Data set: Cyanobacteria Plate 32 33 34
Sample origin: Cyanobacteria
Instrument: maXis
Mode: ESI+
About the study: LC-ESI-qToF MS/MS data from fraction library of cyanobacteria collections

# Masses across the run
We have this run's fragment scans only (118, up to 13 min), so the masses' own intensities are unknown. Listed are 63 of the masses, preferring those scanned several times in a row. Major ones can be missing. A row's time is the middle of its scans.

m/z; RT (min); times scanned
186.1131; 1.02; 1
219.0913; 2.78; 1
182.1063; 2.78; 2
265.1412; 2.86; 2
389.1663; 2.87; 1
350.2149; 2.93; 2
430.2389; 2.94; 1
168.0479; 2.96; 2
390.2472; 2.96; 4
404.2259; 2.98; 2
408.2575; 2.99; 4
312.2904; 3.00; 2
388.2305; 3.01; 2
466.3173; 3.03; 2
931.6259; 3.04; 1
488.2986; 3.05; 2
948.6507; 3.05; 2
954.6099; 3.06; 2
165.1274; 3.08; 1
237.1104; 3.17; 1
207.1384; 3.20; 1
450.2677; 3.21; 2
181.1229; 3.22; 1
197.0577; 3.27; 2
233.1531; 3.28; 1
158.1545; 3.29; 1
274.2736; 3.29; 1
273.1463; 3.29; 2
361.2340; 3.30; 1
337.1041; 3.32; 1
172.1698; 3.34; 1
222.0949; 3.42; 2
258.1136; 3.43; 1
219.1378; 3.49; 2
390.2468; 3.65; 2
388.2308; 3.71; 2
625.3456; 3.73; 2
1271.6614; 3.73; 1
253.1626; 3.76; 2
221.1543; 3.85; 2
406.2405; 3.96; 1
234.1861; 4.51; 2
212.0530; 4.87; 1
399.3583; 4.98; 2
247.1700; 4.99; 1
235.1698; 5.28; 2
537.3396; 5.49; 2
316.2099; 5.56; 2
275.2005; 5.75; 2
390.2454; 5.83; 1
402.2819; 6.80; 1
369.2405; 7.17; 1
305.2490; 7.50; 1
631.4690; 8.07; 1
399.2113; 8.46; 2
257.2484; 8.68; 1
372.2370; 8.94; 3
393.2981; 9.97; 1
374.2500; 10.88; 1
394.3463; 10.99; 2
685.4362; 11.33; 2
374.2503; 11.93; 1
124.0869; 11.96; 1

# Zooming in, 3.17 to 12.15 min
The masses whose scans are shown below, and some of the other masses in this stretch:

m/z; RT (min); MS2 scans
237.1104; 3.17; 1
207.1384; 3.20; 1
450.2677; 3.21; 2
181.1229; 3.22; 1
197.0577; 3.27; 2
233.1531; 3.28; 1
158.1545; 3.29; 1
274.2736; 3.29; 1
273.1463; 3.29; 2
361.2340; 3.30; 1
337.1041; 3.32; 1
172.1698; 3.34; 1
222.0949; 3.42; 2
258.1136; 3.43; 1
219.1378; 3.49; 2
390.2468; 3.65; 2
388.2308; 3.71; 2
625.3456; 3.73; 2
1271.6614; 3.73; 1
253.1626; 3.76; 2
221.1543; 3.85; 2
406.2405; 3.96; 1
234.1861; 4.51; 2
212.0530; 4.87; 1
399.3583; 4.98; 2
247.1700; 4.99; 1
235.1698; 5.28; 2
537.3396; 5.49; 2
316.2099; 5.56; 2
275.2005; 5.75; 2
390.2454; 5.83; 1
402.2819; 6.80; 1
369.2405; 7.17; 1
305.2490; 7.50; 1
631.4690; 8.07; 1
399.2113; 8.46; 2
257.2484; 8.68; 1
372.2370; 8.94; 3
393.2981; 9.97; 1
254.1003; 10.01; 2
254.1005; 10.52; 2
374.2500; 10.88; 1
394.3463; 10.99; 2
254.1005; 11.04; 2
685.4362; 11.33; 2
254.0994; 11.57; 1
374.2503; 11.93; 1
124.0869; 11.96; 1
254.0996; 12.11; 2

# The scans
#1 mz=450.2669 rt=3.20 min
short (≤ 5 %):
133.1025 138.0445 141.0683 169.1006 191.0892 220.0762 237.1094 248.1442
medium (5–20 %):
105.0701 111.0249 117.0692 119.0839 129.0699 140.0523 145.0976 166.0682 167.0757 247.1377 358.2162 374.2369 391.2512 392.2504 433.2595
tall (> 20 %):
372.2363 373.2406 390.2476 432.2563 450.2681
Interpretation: Likely formula C25H39NO4S ([M+H]+, ion C25H40NO4S+). (p = 0.84).
Assigned peaks: 105.0701: C8H9+; 117.0692: C9H9+; 129.0699: C10H9+; 140.0523: C7H10NS+; 166.0682: C9H12NS+; 169.1006: C13H13+; 191.0892: C12H15S+; 220.0762: C15H10NO+; 247.1377: C12H23O3S+; 372.2363: C23H34NOS+; 374.2369: C19H36NO4S+; 390.2476: C23H36NO2S+; 432.2563: C25H38NO3S+; 450.2681: precursor

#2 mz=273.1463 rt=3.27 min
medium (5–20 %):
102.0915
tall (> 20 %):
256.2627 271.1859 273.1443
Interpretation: Tentative composition C15H22NaO3+. A better scan would help confirm this.

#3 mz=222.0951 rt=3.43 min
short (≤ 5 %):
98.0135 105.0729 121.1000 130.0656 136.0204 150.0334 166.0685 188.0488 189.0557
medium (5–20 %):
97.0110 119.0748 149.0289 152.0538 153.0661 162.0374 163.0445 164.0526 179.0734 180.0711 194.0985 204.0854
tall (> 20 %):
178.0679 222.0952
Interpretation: Tentative composition C12H16NOS+. (p = 0.72).
Assigned peaks: 97.0110: C5H5S+; 121.1000: C9H13+; 130.0656: C9H8N+; 136.0204: C7H6NS+; 149.0289: C8H7NS+•; 152.0538: C8H10NS+; 162.0374: C9H8NS+; 163.0445: C9H9NS+•; 164.0526: C9H10NS+; 166.0685: C9H12NS+; 178.0679: C10H12NS+; 194.0985: C11H16NS+; 204.0854: C12H14NS+; 222.0952: precursor

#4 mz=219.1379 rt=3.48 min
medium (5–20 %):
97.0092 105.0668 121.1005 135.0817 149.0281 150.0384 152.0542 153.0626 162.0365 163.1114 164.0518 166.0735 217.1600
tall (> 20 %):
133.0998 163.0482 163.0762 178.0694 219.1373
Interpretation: Tentative composition C14H19O2+.

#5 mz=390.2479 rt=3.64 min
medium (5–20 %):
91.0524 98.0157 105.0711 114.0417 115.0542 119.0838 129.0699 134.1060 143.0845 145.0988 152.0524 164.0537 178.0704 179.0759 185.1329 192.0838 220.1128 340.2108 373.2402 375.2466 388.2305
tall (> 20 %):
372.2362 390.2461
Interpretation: Tentative composition C23H36NO2S+. A better scan would help confirm this. (p = 0.76).
Chance of each structure: CC(=Cc1csc(C)n1)C(O)CC=CCCCC(C)C(O)C(C)C(=O)C(C)C as [M+H-H2O]+ (15%); CCC(=O)CC(CCC=CC=CCCC=CC1CSC(C2CC2C)=N1)OC as [M+H]+ (7%); something else (78%)
Assigned peaks: 115.0542: C9H7+; 129.0699: C10H9+; 143.0845: C11H11+; 152.0524: C8H10NS+; 164.0537: C9H10NS+; 179.0759: C10H13NS+•; 185.1329: C14H17+; 192.0838: C11H14NS+; 340.2108: C22H30NS+; 372.2362: C23H34NOS+; 390.2461: precursor

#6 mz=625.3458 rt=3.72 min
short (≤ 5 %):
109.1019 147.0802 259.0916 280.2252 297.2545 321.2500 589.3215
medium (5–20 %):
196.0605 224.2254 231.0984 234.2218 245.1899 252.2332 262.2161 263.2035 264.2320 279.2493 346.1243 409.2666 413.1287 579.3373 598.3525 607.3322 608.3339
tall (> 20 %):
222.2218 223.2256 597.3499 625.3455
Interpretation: Tentative composition C30H49N4O10+. (p = 0.61).
Assigned peaks: 109.1019: C8H13+; 147.0802: C10H11O+; 196.0605: C9H10NO4+; 222.2218: C15H28N+; 231.0984: C9H15N2O5+; 234.2218: C16H28N+; 245.1899: C17H25O+; 252.2332: C16H30NO+; 259.0916: C10H15N2O6+; 262.2161: C17H28NO+; 264.2320: C17H30NO+; 297.2545: C17H33N2O2+; 321.2500: C14H33N4O4+; 346.1243: C13H20N3O8+; 409.2666: C17H37N4O7+; 413.1287: C16H21N4O9+; 579.3373: C29H47N4O8+; 589.3215: C30H45N4O8+; 597.3499: C29H49N4O9+; 607.3322: C30H47N4O9+; 625.3455: precursor

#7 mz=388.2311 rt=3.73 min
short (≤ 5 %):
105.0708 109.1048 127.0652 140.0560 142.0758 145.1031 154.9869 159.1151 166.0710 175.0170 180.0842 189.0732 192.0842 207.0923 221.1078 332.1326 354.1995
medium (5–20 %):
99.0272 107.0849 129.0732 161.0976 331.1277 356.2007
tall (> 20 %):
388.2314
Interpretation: By mass alone: 107.0849 C8H11+, 105.0708 C8H9+. Formula: undetermined. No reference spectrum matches.

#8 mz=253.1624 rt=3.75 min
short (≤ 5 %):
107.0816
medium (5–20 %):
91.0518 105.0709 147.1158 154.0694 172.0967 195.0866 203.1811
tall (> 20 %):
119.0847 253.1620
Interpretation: Tentative composition C15H25OS+. A better scan would help confirm this.

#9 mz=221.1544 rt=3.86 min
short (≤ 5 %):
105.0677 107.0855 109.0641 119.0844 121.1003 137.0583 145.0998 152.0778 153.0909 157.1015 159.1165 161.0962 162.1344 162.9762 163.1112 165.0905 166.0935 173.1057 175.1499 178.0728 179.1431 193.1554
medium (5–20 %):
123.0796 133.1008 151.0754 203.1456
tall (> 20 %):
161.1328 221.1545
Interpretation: The ion is C14H21O2+. (p = 1.00).
Assigned peaks: 107.0855: C8H11+; 109.0641: C7H9O+; 119.0844: C9H11+; 121.1003: C9H13+; 123.0796: C8H11O+; 133.1008: C10H13+; 151.0754: C9H11O2+; 153.0909: C9H13O2+; 157.1015: C12H13+; 159.1165: C12H15+; 161.0962: C11H13O+; 161.1328: C12H17+; 163.1112: C11H15O+; 165.0905: C10H13O2+; 179.1431: C12H19O+; 221.1545: precursor

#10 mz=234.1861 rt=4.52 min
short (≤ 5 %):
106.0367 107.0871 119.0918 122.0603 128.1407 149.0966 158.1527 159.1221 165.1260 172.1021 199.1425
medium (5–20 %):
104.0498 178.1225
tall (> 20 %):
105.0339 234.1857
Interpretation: Likely formula C15H23NO ([M+H]+, ion C15H24NO+). (p = 0.97). Class: Benzene and substituted derivatives.
Chance of each structure for C15H23NO [M+H]+: N,N-dibutylbenzamide, CCCCN(CCCC)C(=O)c1ccccc1 (51%); something else (49%)
Assigned peaks: 104.0498: C7H6N+; 105.0339: C7H5O+; 122.0603: C7H8NO+; 149.0966: C10H13O+; 178.1225: C11H16NO+; 234.1857: precursor

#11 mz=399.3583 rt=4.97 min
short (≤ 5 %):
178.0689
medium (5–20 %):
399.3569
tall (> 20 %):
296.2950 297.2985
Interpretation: Likely pendecamaine, CCCCCCCCCCCCCCCC(=O)NCCC[N+](C)(C)CC(=O)[O-] or a close isomer (C23H46N2O3, [M+H]+). (p = 0.80). Class: Carboxylic acids and derivatives.
Assigned peaks: 296.2950: C19H38NO+; 399.3569: precursor

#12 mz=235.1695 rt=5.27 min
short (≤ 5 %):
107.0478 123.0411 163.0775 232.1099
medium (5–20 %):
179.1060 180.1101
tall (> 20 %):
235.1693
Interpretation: The ion is C15H23O2+. A better scan would help confirm this.

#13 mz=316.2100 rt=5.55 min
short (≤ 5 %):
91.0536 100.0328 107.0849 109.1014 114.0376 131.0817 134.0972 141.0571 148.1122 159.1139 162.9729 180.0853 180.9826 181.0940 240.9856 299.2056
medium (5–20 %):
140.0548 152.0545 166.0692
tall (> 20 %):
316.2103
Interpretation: By mass alone: 148.1122 C10H14N+, 134.0972 C9H12N+, 109.1014 C8H13+, 107.0849 C8H11+, 91.0536 C7H7+. Formula: undetermined. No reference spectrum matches.

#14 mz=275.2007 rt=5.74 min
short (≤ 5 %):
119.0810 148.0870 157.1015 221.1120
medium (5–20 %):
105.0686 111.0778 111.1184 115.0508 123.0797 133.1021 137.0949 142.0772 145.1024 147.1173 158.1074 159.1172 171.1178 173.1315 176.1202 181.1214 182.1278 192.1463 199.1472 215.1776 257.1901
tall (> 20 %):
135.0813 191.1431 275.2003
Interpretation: The ion is C18H27O2+. (p = 1.00).
Assigned peaks: 123.0797: C8H11O+; 133.1021: C10H13+; 135.0813: C9H11O+; 137.0949: C9H13O+; 147.1173: C11H15+; 157.1015: C12H13+; 159.1172: C12H15+; 171.1178: C13H15+; 173.1315: C13H17+; 181.1214: C11H17O2+; 191.1431: C13H19O+; 199.1472: C15H19+; 257.1901: C18H25O+; 275.2003: precursor

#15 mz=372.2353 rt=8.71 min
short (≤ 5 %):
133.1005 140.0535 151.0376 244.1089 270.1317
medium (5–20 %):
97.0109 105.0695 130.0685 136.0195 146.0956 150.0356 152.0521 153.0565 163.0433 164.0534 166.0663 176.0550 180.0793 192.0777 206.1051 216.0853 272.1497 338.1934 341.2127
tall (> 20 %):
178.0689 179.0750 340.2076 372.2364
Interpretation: Likely formula C23H33NOS ([M+H]+, ion C23H34NOS+). (p = 0.73).
Chance of each structure for C23H33NOS [M+H]+: C=CCC(CCC(C)=CC=CCCC=Cc1csc(C2CC2C)n1)OC (39%); C=CCC(CCC(C)=CC=CCCC=Cc1nc(C2CC2C)cs1)OC (6%); CC=CCC(CCC=CC=CCCC=Cc1csc(C2CC2C)n1)OC (in silico) (5%); something else (50%)
Assigned peaks: 97.0109: C5H5S+; 105.0695: C8H9+; 130.0685: C6H12NS+; 133.1005: C10H13+; 140.0535: C7H10NS+; 146.0956: C10H12N+; 152.0521: C8H10NS+; 164.0534: C9H10NS+; 178.0689: C10H12NS+; 216.0853: C13H14NS+; 270.1317: C17H20NS+; 338.1934: C22H28NS+; 340.2076: C22H30NS+; 372.2364: precursor

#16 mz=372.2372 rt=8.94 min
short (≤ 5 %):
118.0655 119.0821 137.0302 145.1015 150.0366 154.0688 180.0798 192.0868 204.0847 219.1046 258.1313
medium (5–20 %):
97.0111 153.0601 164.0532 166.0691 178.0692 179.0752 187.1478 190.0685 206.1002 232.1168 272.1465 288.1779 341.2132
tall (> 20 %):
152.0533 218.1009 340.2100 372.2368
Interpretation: Likely formula C23H33NOS ([M+H]+, ion C23H34NOS+). (p = 0.81). Class: Azoles.
Chance of each structure for C23H33NOS [M+H]+: C=CCC(CCC(C)=CC=CCCC=Cc1csc(C2CC2C)n1)OC (44%); C=CCC(CCC(C)=CC=CCCC=Cc1nc(C2CC2C)cs1)OC (10%); something else (46%)
Assigned peaks: 97.0111: C5H5S+; 118.0655: C8H8N+; 145.1015: C11H13+; 150.0366: C8H8NS+; 152.0533: C8H10NS+; 153.0601: C8H11NS+•; 154.0688: C8H12NS+; 164.0532: C9H10NS+; 166.0691: C9H12NS+; 178.0692: C10H12NS+; 179.0752: C10H13NS+•; 187.1478: C14H19+; 190.0685: C11H12NS+; 204.0847: C12H14NS+; 206.1002: C12H16NS+; 218.1009: C13H16NS+; 232.1168: C14H18NS+; 258.1313: C16H20NS+; 272.1465: C17H22NS+; 288.1779: C18H26NS+; 340.2100: C22H30NS+; 372.2368: precursor

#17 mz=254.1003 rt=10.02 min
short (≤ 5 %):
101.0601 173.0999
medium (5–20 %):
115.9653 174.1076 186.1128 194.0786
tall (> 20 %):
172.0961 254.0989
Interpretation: Likely formula C10H17NO5 ([M+Na]+, ion C10H17NNaO5+). (p = 0.90). Class: Carboxylic acids and derivatives.
Chance of each structure for C10H17NO5 [M+Na]+: 2-[acetyl(2-acetyloxyethyl)amino]ethyl acetate, CC(=O)OCCN(CCOC(C)=O)C(C)=O (42%); (2-acetamido-3-acetyloxybutyl) acetate, CC(=O)NC(COC(C)=O)C(C)OC(C)=O (4%); CC(=O)OCC(COC(C)=O)N(C)C(C)=O (in silico) (3%); something else (51%)
Assigned peaks: 101.0601: C5H9O2+; 172.0961: C8H14NO3+; 186.1128: C9H16NO3+; 194.0786: C8H13NNaO3+; 254.0989: precursor

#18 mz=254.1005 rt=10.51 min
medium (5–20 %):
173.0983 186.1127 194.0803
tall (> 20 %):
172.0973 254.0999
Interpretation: Likely formula C10H17NO5 ([M+Na]+, ion C10H17NNaO5+). (p = 0.91). Class: Carboxylic acids and derivatives.
Chance of each structure for C10H17NO5 [M+Na]+: 2-[acetyl(2-acetyloxyethyl)amino]ethyl acetate, CC(=O)OCCN(CCOC(C)=O)C(C)=O (42%); (2-acetamido-3-acetyloxybutyl) acetate, CC(=O)NC(COC(C)=O)C(C)OC(C)=O (4%); CC(=O)OCC(COC(C)=O)N(C)C(C)=O (in silico) (3%); something else (51%)
Assigned peaks: 172.0973: C8H14NO3+; 186.1127: C9H16NO3+; 194.0803: C10H12NO3+; 254.0999: precursor

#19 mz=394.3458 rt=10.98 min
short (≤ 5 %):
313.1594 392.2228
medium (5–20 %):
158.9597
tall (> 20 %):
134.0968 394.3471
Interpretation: [M+H]+ of C28H43N; best candidate, uncertain: DODPA, CC(C)(C)CC(C)(C)c1ccc(Nc2ccc(C(C)(C)CC(C)(C)C)cc2)cc1. (p = 0.51).
Chance of each structure for C28H43N [M+H]+: DODPA, CC(C)(C)CC(C)(C)c1ccc(Nc2ccc(C(C)(C)CC(C)(C)C)cc2)cc1 (51%); something else (49%)
Assigned peaks: 134.0968: C9H12N+; 394.3471: precursor

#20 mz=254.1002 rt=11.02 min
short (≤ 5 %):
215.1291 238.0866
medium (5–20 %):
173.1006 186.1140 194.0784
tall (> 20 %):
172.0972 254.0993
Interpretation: Likely formula C10H17NO5 ([M+Na]+, ion C10H17NNaO5+). (p = 0.91). Class: Carboxylic acids and derivatives.
Chance of each structure for C10H17NO5 [M+Na]+: 2-[acetyl(2-acetyloxyethyl)amino]ethyl acetate, CC(=O)OCCN(CCOC(C)=O)C(C)=O (42%); (2-acetamido-3-acetyloxybutyl) acetate, CC(=O)NC(COC(C)=O)C(C)OC(C)=O (4%); CC(=O)OCC(COC(C)=O)N(C)C(C)=O (in silico) (3%); something else (51%)
Assigned peaks: 172.0972: C8H14NO3+; 194.0784: C8H13NNaO3+; 254.0993: precursor

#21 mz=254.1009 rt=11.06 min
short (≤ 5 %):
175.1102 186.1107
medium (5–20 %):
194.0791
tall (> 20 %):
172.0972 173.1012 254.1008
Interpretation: Likely formula C10H17NO5 ([M+Na]+, ion C10H17NNaO5+). (p = 0.91).
Chance of each structure for C10H17NO5 [M+Na]+: 2-[acetyl(2-acetyloxyethyl)amino]ethyl acetate, CC(=O)OCCN(CCOC(C)=O)C(C)=O (42%); (2-acetamido-3-acetyloxybutyl) acetate, CC(=O)NC(COC(C)=O)C(C)OC(C)=O (4%); CC(=O)OCC(COC(C)=O)N(C)C(C)=O (in silico) (3%); something else (51%)
Assigned peaks: 172.0972: C8H14NO3+; 194.0791: C8H13NNaO3+; 254.1008: precursor

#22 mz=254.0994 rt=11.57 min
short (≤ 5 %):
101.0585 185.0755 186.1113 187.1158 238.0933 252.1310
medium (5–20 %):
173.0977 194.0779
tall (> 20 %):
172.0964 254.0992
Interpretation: Likely formula C10H17NO5 ([M+Na]+, ion C10H17NNaO5+). (p = 0.90). Class: Carboxylic acids and derivatives.
Chance of each structure for C10H17NO5 [M+Na]+: 2-[acetyl(2-acetyloxyethyl)amino]ethyl acetate, CC(=O)OCCN(CCOC(C)=O)C(C)=O (42%); (2-acetamido-3-acetyloxybutyl) acetate, CC(=O)NC(COC(C)=O)C(C)OC(C)=O (4%); CC(=O)OCC(COC(C)=O)N(C)C(C)=O (in silico) (3%); something else (51%)
Assigned peaks: 172.0964: C8H14NO3+; 194.0779: C8H13NNaO3+; 254.0992: precursor

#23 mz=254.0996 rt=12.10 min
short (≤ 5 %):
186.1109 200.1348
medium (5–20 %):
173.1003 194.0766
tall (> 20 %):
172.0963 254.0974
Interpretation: Likely formula C10H17NO5 ([M+Na]+, ion C10H17NNaO5+). (p = 0.91). Class: Carboxylic acids and derivatives.
Chance of each structure for C10H17NO5 [M+Na]+: 2-[acetyl(2-acetyloxyethyl)amino]ethyl acetate, CC(=O)OCCN(CCOC(C)=O)C(C)=O (42%); (2-acetamido-3-acetyloxybutyl) acetate, CC(=O)NC(COC(C)=O)C(C)OC(C)=O (4%); CC(=O)OCC(COC(C)=O)N(C)C(C)=O (in silico) (3%); something else (51%)
Assigned peaks: 172.0963: C8H14NO3+; 254.0974: precursor

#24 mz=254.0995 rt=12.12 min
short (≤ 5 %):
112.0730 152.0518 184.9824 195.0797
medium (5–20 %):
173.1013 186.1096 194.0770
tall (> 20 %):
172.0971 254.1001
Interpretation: Likely formula C10H17NO5 ([M+Na]+, ion C10H17NNaO5+). (p = 0.91). Class: Carboxylic acids and derivatives.
Chance of each structure for C10H17NO5 [M+Na]+: 2-[acetyl(2-acetyloxyethyl)amino]ethyl acetate, CC(=O)OCCN(CCOC(C)=O)C(C)=O (42%); (2-acetamido-3-acetyloxybutyl) acetate, CC(=O)NC(COC(C)=O)C(C)OC(C)=O (4%); CC(=O)OCC(COC(C)=O)N(C)C(C)=O (in silico) (3%); something else (51%)
Assigned peaks: 172.0971: C8H14NO3+; 254.1001: precursor

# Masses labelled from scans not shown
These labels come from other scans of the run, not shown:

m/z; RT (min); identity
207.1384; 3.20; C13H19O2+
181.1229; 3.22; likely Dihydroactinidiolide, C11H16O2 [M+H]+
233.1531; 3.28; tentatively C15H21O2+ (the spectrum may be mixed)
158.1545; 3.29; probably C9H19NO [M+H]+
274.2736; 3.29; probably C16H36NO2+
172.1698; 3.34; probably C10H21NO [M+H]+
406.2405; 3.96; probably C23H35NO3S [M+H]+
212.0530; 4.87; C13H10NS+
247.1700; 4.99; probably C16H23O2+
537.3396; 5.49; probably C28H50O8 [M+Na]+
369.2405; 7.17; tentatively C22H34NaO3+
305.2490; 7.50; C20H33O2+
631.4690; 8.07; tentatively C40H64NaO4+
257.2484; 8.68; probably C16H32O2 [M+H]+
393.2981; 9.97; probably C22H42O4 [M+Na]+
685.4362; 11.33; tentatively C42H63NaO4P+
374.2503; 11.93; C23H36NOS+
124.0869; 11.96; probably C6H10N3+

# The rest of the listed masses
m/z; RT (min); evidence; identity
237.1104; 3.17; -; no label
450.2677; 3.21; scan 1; probably C25H39NO4S [M+H]+
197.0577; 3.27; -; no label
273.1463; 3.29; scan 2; tentatively C15H22NaO3+
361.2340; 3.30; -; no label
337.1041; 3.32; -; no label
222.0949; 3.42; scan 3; tentatively C12H16NOS+
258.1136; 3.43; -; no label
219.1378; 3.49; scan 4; tentatively C14H19O2+
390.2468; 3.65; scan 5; tentatively C23H36NO2S+
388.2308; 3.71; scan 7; no label
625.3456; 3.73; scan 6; tentatively C30H49N4O10+
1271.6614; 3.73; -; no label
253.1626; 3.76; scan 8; tentatively C15H25OS+
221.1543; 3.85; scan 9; C14H21O2+
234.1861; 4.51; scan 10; probably C15H23NO [M+H]+
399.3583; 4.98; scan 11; likely pendecamaine or an isomer, C23H46N2O3 [M+H]+, usually a lab contaminant
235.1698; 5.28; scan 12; probably C15H23O2+
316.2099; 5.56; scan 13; no label
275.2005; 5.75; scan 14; C18H27O2+
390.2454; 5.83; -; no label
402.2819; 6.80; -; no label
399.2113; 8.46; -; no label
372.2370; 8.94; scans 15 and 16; probably C23H33NOS [M+H]+
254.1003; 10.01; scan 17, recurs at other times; probably C10H17NO5 [M+Na]+ (perhaps background, or a peak's tail)
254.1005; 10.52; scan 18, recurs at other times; probably C10H17NO5 [M+Na]+ (perhaps background, or a peak's tail)
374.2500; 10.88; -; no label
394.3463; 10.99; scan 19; tentatively DODPA, C28H43N [M+H]+, usually a lab contaminant
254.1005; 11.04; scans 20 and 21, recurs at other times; probably C10H17NO5 [M+Na]+ (perhaps background, or a peak's tail)
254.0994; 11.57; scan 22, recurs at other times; probably C10H17NO5 [M+Na]+ (perhaps background, or a peak's tail)
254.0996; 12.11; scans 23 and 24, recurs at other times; probably C10H17NO5 [M+Na]+ (perhaps background, or a peak's tail)